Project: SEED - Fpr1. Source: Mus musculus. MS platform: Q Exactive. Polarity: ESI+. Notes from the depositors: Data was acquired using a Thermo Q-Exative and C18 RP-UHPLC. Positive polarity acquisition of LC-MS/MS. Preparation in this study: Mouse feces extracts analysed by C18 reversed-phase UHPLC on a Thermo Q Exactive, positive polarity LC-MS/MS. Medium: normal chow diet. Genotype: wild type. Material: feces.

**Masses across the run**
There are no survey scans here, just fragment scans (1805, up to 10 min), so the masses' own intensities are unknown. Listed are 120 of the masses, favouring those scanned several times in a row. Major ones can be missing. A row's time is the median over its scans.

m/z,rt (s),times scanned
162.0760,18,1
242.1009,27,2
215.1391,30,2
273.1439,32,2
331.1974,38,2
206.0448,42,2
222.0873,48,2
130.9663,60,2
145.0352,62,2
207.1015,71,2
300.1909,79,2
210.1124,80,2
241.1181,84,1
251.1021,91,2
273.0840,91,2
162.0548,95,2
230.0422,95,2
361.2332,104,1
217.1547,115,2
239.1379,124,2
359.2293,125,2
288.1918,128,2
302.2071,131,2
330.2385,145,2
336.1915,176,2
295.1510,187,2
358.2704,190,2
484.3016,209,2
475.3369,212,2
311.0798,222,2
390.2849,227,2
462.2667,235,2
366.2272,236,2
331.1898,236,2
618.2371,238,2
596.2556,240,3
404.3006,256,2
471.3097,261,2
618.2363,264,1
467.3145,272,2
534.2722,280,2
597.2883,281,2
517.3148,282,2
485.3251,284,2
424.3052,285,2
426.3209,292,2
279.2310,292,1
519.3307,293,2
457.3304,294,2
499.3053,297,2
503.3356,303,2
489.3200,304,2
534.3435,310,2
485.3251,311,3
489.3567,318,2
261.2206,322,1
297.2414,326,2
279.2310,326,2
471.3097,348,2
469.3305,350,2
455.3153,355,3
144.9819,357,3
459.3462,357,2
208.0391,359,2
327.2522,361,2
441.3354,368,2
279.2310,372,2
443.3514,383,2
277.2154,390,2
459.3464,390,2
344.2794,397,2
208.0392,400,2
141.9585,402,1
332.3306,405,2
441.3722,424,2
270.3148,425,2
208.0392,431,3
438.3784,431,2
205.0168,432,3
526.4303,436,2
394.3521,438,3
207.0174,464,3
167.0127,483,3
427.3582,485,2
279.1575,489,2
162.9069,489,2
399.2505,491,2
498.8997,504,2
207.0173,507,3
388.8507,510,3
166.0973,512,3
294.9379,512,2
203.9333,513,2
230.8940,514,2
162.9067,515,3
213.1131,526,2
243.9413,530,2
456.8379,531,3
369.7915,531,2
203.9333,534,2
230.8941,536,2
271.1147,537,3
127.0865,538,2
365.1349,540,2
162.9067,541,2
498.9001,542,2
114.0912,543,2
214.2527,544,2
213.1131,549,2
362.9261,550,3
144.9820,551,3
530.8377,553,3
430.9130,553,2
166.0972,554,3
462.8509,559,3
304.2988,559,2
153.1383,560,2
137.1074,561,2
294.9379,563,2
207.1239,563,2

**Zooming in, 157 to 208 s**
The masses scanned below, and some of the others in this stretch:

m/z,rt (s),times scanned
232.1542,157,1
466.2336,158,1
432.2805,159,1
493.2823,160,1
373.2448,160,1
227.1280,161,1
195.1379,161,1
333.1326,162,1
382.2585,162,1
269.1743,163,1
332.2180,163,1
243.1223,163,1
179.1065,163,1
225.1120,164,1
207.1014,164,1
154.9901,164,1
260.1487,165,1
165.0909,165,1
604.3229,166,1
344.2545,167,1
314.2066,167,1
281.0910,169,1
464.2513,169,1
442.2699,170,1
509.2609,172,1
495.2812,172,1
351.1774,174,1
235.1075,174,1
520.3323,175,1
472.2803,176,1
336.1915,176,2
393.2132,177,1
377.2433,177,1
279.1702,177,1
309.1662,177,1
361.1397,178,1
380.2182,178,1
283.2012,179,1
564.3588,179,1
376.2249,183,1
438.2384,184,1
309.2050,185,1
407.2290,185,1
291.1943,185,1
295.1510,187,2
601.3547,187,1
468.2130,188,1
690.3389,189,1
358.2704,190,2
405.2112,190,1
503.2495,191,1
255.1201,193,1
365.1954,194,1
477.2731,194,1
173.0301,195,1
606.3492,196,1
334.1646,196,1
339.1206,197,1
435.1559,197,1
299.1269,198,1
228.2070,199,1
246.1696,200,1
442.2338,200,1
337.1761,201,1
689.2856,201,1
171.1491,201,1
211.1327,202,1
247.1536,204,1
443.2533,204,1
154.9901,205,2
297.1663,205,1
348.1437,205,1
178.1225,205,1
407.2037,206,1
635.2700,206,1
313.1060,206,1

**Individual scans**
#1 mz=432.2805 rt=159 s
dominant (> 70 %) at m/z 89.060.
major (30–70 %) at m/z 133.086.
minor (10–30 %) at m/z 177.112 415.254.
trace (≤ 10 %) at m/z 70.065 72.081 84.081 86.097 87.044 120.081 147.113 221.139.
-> Likely Nonaethylene glycol, OCCOCCOCCOCCOCCOCCOCCOCCOCCO (C18H38O10, [M+NH4]+). Estimated probability 0.87.
Annotated peaks: 415.254: C18H39O10+ (NH3 lost); 177.112: C8H17O4+ from *CCOCCOCCOCCO; 133.086: C6H13O3+ from *CCOCCOCCO; 89.060: C4H9O2+ from *CCOCCO; 87.044: C4H7O2+
Possible structures for C18H38O10 [M+NH4]+ (probability): 0.87 Nonaethylene glycol, OCCOCCOCCOCCOCCOCCOCCOCCOCCO; 0.13 something else

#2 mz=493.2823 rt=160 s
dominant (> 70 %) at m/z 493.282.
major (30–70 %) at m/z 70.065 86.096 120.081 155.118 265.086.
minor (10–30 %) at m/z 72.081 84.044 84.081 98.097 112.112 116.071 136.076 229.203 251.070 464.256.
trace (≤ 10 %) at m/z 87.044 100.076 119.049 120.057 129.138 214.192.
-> Best ion formula, uncertain: C28H37N4O4+. Estimated probability 0.50.
Annotated peaks: 493.282: C28H37N4O4+ (precursor); 464.256: C27H34N3O4+ (CH3N lost); 265.086: C17H13O3+; 251.070: C16H11O3+; 229.203: C11H25N4O+; 214.192: C11H24N3O+; 155.118: C8H15N2O+; 136.076: C8H10NO+; 129.138: C7H17N2+; 120.081: C8H10N+; 120.057: C8H8O+•; 119.049: C8H7O+; 116.071: C5H10NO2+; 112.112: C7H14N+; 100.076: C5H10NO+; 98.097: C6H12N+; 87.044: C4H7O2+; 86.096: C5H12N+; 84.081: C5H10N+; 84.044: C4H6NO+; 72.081: C4H10N+; 70.065: C4H8N+
Possible structures for C28H36N4O4 [M+H]+ (probability): 0.21 O=C1C2c3cc(ccc3OC2c2ccc(O)cc2)C2CC(O)=NCCCN1CCCCNCCCN2; 0.79 something else

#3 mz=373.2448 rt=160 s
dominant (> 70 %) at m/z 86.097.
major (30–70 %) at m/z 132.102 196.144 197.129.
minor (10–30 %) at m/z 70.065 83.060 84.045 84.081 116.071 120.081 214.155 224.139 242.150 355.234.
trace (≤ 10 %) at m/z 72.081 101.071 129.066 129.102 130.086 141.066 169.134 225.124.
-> C17H33N4O5+; most likely C17H32N4O5 as [M+H]+. No structure assigned. Estimated probability 0.97.
Annotated peaks: 355.234: C17H31N4O4+ (H2O lost); 242.150: C11H20N3O3+; 225.124: C11H17N2O3+; 224.139: C11H18N3O2+; 214.155: C10H20N3O2+; 197.129: C10H17N2O2+; 196.144: C10H18N3O+; 141.066: C6H9N2O2+; 132.102: C6H14NO2+; 130.086: C6H12NO2+; 129.102: C6H13N2O+; 129.066: C5H9N2O2+; 120.081: C8H10N+; 116.071: C5H10NO2+; 101.071: C4H9N2O+; 86.097: C5H12N+; 84.081: C5H10N+; 84.045: C4H6NO+; 83.060: C4H7N2+; 72.081: C4H10N+; 70.065: C4H8N+
Possible structures for C17H32N4O5 [M+H]+ (probability): 0.13 Gln-Ile-Leu, CCC(C)C(NC(=O)C(N)CCC(N)=O)C(=O)NC(CC(C)C)C(=O)O; 0.12 Gln-Leu-Leu, CC(C)CC(NC(=O)C(CC(C)C)NC(=O)C(N)CCC(N)=O)C(=O)O; 0.08 Gln-Leu-Ile, CCC(C)C(NC(=O)C(CC(C)C)NC(=O)C(N)CCC(N)=O)C(=O)O; 0.06 Gln-Ile-Ile, CCC(C)C(NC(=O)C(NC(=O)C(N)CCC(N)=O)C(C)CC)C(=O)O; 0.61 something else

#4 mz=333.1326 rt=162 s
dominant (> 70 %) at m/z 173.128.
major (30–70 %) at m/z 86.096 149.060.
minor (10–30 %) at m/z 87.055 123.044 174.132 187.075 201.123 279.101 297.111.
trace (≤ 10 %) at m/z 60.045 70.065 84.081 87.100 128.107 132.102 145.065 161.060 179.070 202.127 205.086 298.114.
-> Losses from the precursor: 2 H2O to 297.111, 3 H2O to 279.101, C6H10O4 to 187.075. Low-mass fragments fit 128.107 C7H14NO+, 123.044 C7H7O2+, 87.055 C3H7N2O+, 86.096 C5H12N+, 60.045 C2H6NO+.

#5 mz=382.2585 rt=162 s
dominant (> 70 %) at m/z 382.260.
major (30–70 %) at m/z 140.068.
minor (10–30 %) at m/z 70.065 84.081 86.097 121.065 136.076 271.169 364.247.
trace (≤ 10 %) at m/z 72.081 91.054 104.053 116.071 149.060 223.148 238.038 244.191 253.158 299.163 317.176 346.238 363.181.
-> C21H36NO5+; most likely C21H35NO5 as [M+H]+. No structure assigned. A better scan would help confirm this. Estimated probability 0.88.
Annotated peaks: 382.260: C21H36NO5+ (precursor); 364.247: C21H34NO4+ (H2O lost); 346.238: C21H32NO3+ (2 H2O lost); 271.169: C18H23O2+; 253.158: C18H21O+; 244.191: C13H26NO3+; 149.060: C9H9O2+; 136.076: C8H10NO+; 121.065: C8H9O+; 116.071: C5H10NO2+; 91.054: C7H7+; 86.097: C5H12N+; 84.081: C5H10N+; 72.081: C4H10N+; 70.065: C4H8N+

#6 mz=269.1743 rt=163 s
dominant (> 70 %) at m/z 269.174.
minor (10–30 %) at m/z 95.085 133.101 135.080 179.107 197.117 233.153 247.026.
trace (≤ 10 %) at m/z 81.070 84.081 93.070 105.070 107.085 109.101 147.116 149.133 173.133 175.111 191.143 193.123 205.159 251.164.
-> Losses from the precursor: H2O to 251.164, 2 H2O to 233.153, CH2O2 + H2O to 205.159. Low-mass fragments fit 149.133 C11H17+, 147.116 C11H15+, 133.101 C10H13+, 109.101 C8H13+, 107.085 C8H11+, 105.070 C8H9+, 95.085 C7H11+, 93.070 C7H9+, 84.081 C5H10N+, 81.070 C6H9+.

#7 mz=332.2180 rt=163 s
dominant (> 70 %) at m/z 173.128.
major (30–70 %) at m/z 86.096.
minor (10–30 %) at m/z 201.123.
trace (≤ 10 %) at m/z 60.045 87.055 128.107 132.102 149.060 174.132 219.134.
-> C15H30N3O5+; most likely C15H29N3O5 as [M+H]+. No structure assigned. Estimated probability 0.99.
Annotated peaks: 201.123: C9H17N2O3+; 173.128: C8H17N2O2+; 132.102: C6H14NO2+; 128.107: C7H14NO+; 87.055: C3H7N2O+; 86.096: C5H12N+; 60.045: C2H6NO+
Possible structures for C15H29N3O5 [M+H]+ (probability): 0.16 Ser-Ile-Ile, CCC(C)C(NC(=O)C(NC(=O)C(N)CO)C(C)CC)C(=O)O; 0.10 Ser-Ile-Leu, CCC(C)C(NC(=O)C(N)CO)C(=O)NC(CC(C)C)C(=O)O; 0.04 Ser-Leu-Leu, CC(C)CC(NC(=O)C(CC(C)C)NC(=O)C(N)CO)C(=O)O; 0.04 Ser-Leu-Ile, CCC(C)C(NC(=O)C(CC(C)C)NC(=O)C(N)CO)C(=O)O; 0.66 something else

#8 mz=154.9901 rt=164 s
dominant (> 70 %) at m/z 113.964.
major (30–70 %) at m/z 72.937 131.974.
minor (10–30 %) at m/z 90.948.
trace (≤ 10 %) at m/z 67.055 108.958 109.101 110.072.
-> Reads as inorganic or metal-containing ion. Estimated probability 0.80.

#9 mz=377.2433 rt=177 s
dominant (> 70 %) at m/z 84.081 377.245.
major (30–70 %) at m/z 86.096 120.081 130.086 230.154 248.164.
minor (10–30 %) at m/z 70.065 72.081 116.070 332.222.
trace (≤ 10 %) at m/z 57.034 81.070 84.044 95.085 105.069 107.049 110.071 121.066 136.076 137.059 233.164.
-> Losses from the precursor: CH3NO to 332.222. Ranked ion formulas (unconfirmed): C21H33N2O4+ 0.79. The first would be C21H32N2O4 as [M+H]+. If C21H33N2O4+: fragments: 332.222 C20H30NO3+, 248.164 C15H22NO2+, 233.164 C14H21N2O+, 230.154 C15H20NO+, 137.059 C8H9O2+, 130.086 C6H12NO2+, 121.066 C8H9O+, 120.081 C8H10N+, 116.070 C5H10NO2+, 107.049 C7H7O+, 105.069 C8H9+, 95.085 C7H11+, 86.096 C5H12N+, 84.081 C5H10N+, 84.044 C4H6NO+, 81.070 C6H9+, 72.081 C4H10N+, 70.065 C4H8N+. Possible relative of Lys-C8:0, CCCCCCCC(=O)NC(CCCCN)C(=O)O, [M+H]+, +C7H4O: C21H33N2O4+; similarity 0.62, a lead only.

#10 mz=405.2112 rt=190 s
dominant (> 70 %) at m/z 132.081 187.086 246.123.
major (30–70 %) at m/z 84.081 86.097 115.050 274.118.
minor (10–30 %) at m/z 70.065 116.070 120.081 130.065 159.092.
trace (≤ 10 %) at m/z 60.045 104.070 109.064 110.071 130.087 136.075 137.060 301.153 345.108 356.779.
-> [M+H]+ of C20H28N4O5; a weak lead is CCC(C)C(NC(=O)C(Cc1c[nH]c2ccccc12)NC(=O)C(N)CO)C(=O)O or something close to it. Estimated probability 0.52.
Annotated peaks: 274.118: C14H16N3O3+; 246.123: C13H16N3O2+; 187.086: C11H11N2O+; 159.092: C10H11N2+; 137.060: C8H9O2+; 136.075: C8H10NO+; 132.081: C9H10N+; 130.087: C6H12NO2+; 130.065: C9H8N+; 120.081: C8H10N+; 116.070: C5H10NO2+; 115.050: C4H7N2O2+; 110.071: C5H8N3+; 109.064: C7H9O+; 104.070: C4H10NO2+; 86.097: C5H12N+; 84.081: C5H10N+; 70.065: C4H8N+; 60.045: C2H6NO+
Possible structures for C20H28N4O5 [M+H]+ (probability): 0.13 CCC(C)C(NC(=O)C(Cc1c[nH]c2ccccc12)NC(=O)C(N)CO)C(=O)O; 0.10 CC(C)CC(NC(=O)C(Cc1c[nH]c2ccccc12)NC(=O)C(N)CO)C(=O)O; 0.77 something else

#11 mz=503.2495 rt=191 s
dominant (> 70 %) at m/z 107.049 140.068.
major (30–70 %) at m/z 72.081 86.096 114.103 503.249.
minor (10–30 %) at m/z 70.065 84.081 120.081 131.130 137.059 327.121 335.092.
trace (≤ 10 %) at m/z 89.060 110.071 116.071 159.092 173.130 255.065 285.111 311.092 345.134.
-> Low-mass fragments fit 131.130 C5H15N4+, 120.081 C8H10N+, 116.071 C5H10NO2+, 114.103 C5H12N3+, 110.071 C5H8N3+, 107.049 C7H7O+, 89.060 C4H9O2+, 86.096 C5H12N+, 84.081 C5H10N+, 72.081 C4H10N+, 70.065 C4H8N+.

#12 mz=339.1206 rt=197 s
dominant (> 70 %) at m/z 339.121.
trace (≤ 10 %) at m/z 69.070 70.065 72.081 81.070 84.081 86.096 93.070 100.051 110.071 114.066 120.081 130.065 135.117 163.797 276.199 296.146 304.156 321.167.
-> Low-mass fragments fit 135.117 C10H15+, 130.065 C9H8N+, 120.081 C8H10N+, 114.066 C4H8N3O+, 110.071 C5H8N3+, 93.070 C7H9+, 86.096 C5H12N+, 84.081 C5H10N+, 81.070 C6H9+, 72.081 C4H10N+, 70.065 C4H8N+, 69.070 C5H9+.

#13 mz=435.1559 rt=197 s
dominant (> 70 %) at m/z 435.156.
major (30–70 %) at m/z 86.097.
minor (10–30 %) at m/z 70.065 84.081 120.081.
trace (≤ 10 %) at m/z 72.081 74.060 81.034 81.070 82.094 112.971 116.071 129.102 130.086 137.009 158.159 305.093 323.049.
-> C19H28N2NaO6S+; most likely C19H28N2O6S as [M+Na]+. No structure assigned. Another ion of the same compound would help confirm this. Estimated probability 0.87.
Annotated peaks: 435.156: C19H28N2NaO6S+ (precursor); 305.093: C13H18N2NaO3S+; 137.009: C3H5O6+; 130.086: C6H12NO2+; 129.102: C6H13N2O+; 120.081: C8H10N+; 116.071: C5H10NO2+; 86.097: C5H12N+; 84.081: C5H10N+; 81.070: C6H9+; 81.034: C5H5O+; 74.060: C3H8NO+; 72.081: C4H10N+; 70.065: C4H8N+

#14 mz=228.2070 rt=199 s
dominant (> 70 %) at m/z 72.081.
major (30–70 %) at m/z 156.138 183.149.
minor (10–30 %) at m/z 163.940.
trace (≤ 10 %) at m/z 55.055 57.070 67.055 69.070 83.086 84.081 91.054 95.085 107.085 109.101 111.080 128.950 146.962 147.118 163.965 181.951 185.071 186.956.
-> Best ion formula, uncertain: C12H26N3O+. Estimated probability 0.58.
Annotated peaks: 183.149: C10H19N2O+ (C2H7N lost); 156.138: C9H18NO+ (C3H8N2 lost); 109.101: C8H13+; 107.085: C8H11+; 84.081: C5H10N+; 72.081: C4H10N+

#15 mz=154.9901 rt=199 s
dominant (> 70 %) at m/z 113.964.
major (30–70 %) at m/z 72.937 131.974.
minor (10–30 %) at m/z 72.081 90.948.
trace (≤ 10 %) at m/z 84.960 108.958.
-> Reads as inorganic or metal-containing ion. Estimated probability 0.80.

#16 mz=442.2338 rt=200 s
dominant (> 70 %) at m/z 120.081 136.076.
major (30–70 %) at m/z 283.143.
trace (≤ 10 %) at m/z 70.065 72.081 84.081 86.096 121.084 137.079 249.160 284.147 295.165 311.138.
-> C24H32N3O5+; most likely C24H31N3O5 as [M+H]+. No structure assigned. Estimated probability 1.00.
Annotated peaks: 311.138: C18H19N2O3+; 295.165: C15H23N2O4+; 283.143: C17H19N2O2+; 136.076: C8H10NO+; 120.081: C8H10N+; 86.096: C5H12N+
Possible structures for C24H31N3O5 [M+H]+ (probability): 0.09 Tyr-Phe-Leu, CC(C)CC(NC(=O)C(Cc1ccccc1)NC(=O)C(N)Cc1ccc(O)cc1)C(=O)O; 0.08 Phe-Tyr-Leu, CC(C)CC(NC(=O)C(Cc1ccc(O)cc1)NC(=O)C(N)Cc1ccccc1)C(=O)O; 0.06 Phe-Tyr-Ile, CCC(C)C(NC(=O)C(Cc1ccc(O)cc1)NC(=O)C(N)Cc1ccccc1)C(=O)O; 0.04 Tyr-Phe-Ile, CCC(C)C(NC(=O)C(Cc1ccccc1)NC(=O)C(N)Cc1ccc(O)cc1)C(=O)O; 0.73 something else

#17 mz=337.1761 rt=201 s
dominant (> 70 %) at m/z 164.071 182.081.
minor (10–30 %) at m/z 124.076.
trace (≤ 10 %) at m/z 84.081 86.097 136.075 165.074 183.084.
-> Best ion formula, uncertain: C17H25N2O5+. A better scan would help confirm this. Estimated probability 0.62.
Annotated peaks: 182.081: C9H12NO3+; 164.071: C9H10NO2+; 136.075: C8H10NO+; 124.076: C7H10NO+

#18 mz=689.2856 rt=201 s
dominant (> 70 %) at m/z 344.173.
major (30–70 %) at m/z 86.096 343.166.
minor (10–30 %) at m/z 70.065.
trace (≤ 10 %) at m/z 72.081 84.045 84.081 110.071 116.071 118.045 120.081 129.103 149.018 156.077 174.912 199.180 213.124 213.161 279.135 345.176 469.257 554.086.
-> Low-mass fragments fit 116.071 C5H10NO2+, 86.096 C5H12N+, 72.081 C4H10N+, 70.065 C4H8N+.

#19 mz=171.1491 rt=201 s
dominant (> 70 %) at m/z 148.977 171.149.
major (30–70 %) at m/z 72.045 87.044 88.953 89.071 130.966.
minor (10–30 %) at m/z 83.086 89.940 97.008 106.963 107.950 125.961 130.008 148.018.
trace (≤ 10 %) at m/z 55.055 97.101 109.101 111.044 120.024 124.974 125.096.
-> C9H19N2O+; most likely C9H18N2O as [M+H]+. No structure assigned. Some main peaks are unassigned, so the spectrum may be mixed.

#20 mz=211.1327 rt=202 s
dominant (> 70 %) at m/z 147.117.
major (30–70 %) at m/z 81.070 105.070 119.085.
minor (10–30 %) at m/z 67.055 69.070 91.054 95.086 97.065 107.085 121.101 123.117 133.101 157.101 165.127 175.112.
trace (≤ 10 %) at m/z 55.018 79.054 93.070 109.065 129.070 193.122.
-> A weak lead: FA 12:2;O2, C12H20O4, [M+H-H2O]+. Estimated probability 0.51.
Annotated peaks: 193.122: C12H17O2+ (H2O lost); 175.112: C12H15O+ (2 H2O lost); 165.127: C11H17O+ (CH2O2 lost); 157.101: C12H13+ (3 H2O lost); 147.117: C11H15+ (CH2O2 + H2O lost); 133.101: C10H13+ (C2H6O3 lost); 129.070: C10H9+; 123.117: C9H15+ (C3H4O3 lost); 121.101: C9H13+ (C3H6O3 lost); 119.085: C9H11+ (C3H8O3 lost); 109.065: C7H9O+; 107.085: C8H11+; 105.070: C8H9+; 97.065: C6H9O+; 95.086: C7H11+; 93.070: C7H9+; 91.054: C7H7+; 81.070: C6H9+; 79.054: C6H7+; 69.070: C5H9+; 67.055: C5H7+; 55.018: C3H3O+

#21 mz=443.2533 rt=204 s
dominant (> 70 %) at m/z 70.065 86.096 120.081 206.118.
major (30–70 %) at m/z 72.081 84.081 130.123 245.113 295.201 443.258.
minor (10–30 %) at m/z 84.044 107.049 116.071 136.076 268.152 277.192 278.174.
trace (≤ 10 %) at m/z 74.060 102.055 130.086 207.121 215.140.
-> C25H35N2O5+; most likely C25H34N2O5 as [M+H]+. No structure assigned. A better scan would help confirm this. Estimated probability 0.76.
Annotated peaks: 443.258: C25H35N2O5+ (precursor); 295.201: C16H27N2O3+; 278.174: C16H24NO3+; 277.192: C16H25N2O2+; 245.113: C10H17N2O5+; 215.140: C10H19N2O3+; 206.118: C12H16NO2+; 136.076: C8H10NO+; 130.123: C7H16NO+; 130.086: C6H12NO2+; 120.081: C8H10N+; 116.071: C5H10NO2+; 107.049: C7H7O+; 102.055: C4H8NO2+; 86.096: C5H12N+; 84.081: C5H10N+; 84.044: C4H6NO+; 74.060: C3H8NO+; 72.081: C4H10N+; 70.065: C4H8N+
Possible structures for C25H34N2O5 [M+H]+ (probability): 0.13 O=C(CCc1ccc(O)cc1)NCCCN(CCCCO)C(=O)CCc1ccc(O)cc1 (in silico); 0.87 something else

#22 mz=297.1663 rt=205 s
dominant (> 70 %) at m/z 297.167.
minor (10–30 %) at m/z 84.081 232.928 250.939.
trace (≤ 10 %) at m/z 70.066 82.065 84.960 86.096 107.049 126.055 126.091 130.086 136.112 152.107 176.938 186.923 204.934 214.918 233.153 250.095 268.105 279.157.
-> Reads as inorganic or metal-containing ion. A better scan would help confirm this. Estimated probability 0.78.

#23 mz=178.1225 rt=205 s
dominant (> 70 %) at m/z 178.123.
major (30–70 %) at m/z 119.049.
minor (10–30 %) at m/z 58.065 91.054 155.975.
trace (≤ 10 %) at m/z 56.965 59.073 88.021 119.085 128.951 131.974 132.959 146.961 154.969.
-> Composition C11H16NO+; not identified further. A better scan would help confirm this. Estimated probability 0.98.
Annotated peaks: 178.123: C11H16NO+ (precursor); 119.049: C8H7O+ (C3H9N lost); 91.054: C7H7+ (C4H9NO lost); 58.065: C3H8N+

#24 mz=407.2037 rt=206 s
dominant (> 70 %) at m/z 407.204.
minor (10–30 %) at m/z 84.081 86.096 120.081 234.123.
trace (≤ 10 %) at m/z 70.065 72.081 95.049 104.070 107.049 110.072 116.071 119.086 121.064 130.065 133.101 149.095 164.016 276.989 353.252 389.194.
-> Losses from the precursor: H2O to 389.194. Low-mass fragments fit 133.101 C10H13+, 130.065 C9H8N+, 120.081 C8H10N+, 119.086 C9H11+, 116.071 C5H10NO2+, 104.070 C4H10NO2+, 95.049 C6H7O+, 86.096 C5H12N+, 84.081 C5H10N+, 72.081 C4H10N+, 70.065 C4H8N+.

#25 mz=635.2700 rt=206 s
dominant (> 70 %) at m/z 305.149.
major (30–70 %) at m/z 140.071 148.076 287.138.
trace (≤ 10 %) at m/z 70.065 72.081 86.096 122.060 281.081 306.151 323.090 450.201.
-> Low-mass fragments fit 140.071 C7H10NO2+, 122.060 C7H8NO+, 86.096 C5H12N+, 72.081 C4H10N+, 70.065 C4H8N+.

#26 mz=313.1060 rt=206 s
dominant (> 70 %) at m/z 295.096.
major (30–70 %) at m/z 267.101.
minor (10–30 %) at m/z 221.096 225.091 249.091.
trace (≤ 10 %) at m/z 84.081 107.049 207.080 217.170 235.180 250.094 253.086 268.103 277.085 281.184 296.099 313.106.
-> C18H17O5+; most likely C18H16O5 as [M+H]+. No structure assigned. Estimated probability 0.88.
Annotated peaks: 313.106: C18H17O5+ (precursor); 295.096: C18H15O4+ (H2O lost); 277.085: C18H13O3+ (2 H2O lost); 267.101: C17H15O3+ (CH2O2 lost); 253.086: C16H13O3+ (C2H4O2 lost); 249.091: C17H13O2+ (CH2O2 + H2O lost); 225.091: C15H13O2+ (C3H4O3 lost); 221.096: C16H13O+ (C2H4O4 lost)

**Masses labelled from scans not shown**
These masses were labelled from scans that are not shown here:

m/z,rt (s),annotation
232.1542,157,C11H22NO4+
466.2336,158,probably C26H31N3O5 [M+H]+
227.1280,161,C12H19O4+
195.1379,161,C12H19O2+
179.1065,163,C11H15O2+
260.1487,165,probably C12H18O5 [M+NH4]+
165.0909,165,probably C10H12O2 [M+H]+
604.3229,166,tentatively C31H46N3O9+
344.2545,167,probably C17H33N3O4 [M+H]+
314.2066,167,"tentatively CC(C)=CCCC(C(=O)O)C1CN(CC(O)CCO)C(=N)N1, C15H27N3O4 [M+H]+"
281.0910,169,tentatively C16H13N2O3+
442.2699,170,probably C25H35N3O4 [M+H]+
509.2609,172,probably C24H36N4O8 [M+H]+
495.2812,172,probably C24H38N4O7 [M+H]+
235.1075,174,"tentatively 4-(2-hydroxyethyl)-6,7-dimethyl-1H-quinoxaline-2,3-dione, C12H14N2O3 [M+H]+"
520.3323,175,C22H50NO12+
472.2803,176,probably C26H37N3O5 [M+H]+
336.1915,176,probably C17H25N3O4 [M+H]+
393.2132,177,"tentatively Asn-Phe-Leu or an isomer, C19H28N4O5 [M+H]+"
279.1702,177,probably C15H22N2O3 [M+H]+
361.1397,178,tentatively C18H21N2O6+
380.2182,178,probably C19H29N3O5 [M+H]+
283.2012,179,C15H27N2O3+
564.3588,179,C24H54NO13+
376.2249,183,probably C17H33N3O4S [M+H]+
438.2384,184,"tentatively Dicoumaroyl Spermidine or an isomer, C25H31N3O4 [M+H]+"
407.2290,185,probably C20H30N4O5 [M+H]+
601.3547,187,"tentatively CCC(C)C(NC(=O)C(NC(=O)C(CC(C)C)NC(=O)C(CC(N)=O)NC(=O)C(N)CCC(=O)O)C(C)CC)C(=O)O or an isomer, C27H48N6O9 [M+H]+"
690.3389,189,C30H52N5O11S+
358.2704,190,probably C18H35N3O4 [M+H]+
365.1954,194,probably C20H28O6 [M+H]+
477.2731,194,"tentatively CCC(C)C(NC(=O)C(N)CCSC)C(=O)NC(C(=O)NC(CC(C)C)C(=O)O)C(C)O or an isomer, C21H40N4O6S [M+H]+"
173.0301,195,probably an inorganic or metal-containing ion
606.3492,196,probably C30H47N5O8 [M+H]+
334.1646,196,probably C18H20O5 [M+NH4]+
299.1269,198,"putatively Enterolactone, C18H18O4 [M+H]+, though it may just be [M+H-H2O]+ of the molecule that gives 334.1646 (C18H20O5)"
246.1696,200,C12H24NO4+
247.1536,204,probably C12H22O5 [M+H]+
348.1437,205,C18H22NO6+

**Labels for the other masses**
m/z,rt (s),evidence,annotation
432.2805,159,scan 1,"likely Nonaethylene glycol, C18H38O10 [M+NH4]+, usually a lab contaminant"
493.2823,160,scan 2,tentatively C28H37N4O4+
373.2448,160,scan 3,probably C17H32N4O5 [M+H]+
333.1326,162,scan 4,no label
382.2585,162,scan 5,probably C21H35NO5 [M+H]+
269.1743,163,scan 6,no label
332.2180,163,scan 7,probably C15H29N3O5 [M+H]+
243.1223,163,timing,probably [M+H]+ of the molecule that gives 260.1487 (C12H18O5)
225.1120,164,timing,probably [M+H-H2O]+ of the molecule that gives 260.1487 (C12H18O5)
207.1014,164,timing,probably [M+H-2H2O]+ of the molecule that gives 260.1487 (C12H18O5)
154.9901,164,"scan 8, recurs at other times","probably an inorganic or metal-containing ion (perhaps background, or a peak's tail)"
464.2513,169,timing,probably [M+Na]+ of the molecule that gives 442.2699 (C25H35N3O4)
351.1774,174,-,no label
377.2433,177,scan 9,no label
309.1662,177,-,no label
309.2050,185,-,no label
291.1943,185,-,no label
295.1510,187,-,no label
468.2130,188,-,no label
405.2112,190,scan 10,"tentatively CCC(C)C(NC(=O)C(Cc1c[nH]c2ccccc12)NC(=O)C(N)CO)C(=O)O or an isomer, C20H28N4O5 [M+H]+"
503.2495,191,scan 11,no label
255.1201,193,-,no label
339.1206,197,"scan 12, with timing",probably [M+Na]+ of the molecule that gives 334.1646 (C18H20O5)
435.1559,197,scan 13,probably C19H28N2O6S [M+Na]+
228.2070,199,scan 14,tentatively C12H26N3O+
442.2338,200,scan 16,probably C24H31N3O5 [M+H]+
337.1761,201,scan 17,tentatively C17H25N2O5+
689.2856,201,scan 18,no label
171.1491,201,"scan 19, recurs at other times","probably C9H18N2O [M+H]+ (the spectrum may be mixed) (perhaps background, or a peak's tail)"
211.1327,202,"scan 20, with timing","tentatively FA 12:2;O2, C12H20O4 [M+H-H2O]+, though it may just be [M+H-2H2O]+ of the molecule that gives 247.1536 (C12H22O5)"
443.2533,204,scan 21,probably C25H34N2O5 [M+H]+
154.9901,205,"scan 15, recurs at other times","probably an inorganic or metal-containing ion (perhaps background, or a peak's tail)"
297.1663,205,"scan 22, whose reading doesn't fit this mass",no label
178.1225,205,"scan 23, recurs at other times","probably C11H16NO+ (perhaps background, or a peak's tail)"
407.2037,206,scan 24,no label
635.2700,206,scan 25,no label
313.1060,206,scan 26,probably C18H16O5 [M+H]+

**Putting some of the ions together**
- At 165 s, 4 masses probably come from one molecule, C12H18O5: 260.1487 [M+NH4]+, 243.1223 [M+H]+, 225.1120 [M+H-H2O]+ and 207.1014 [M+H-2H2O]+.
- At 170 s, 2 masses probably come from one molecule, C25H35N3O4: 442.2699 [M+H]+ and 464.2513 [M+Na]+.
- At 196 s, 2 masses probably come from one molecule, C18H20O5: 334.1646 [M+NH4]+ and 339.1206 [M+Na]+.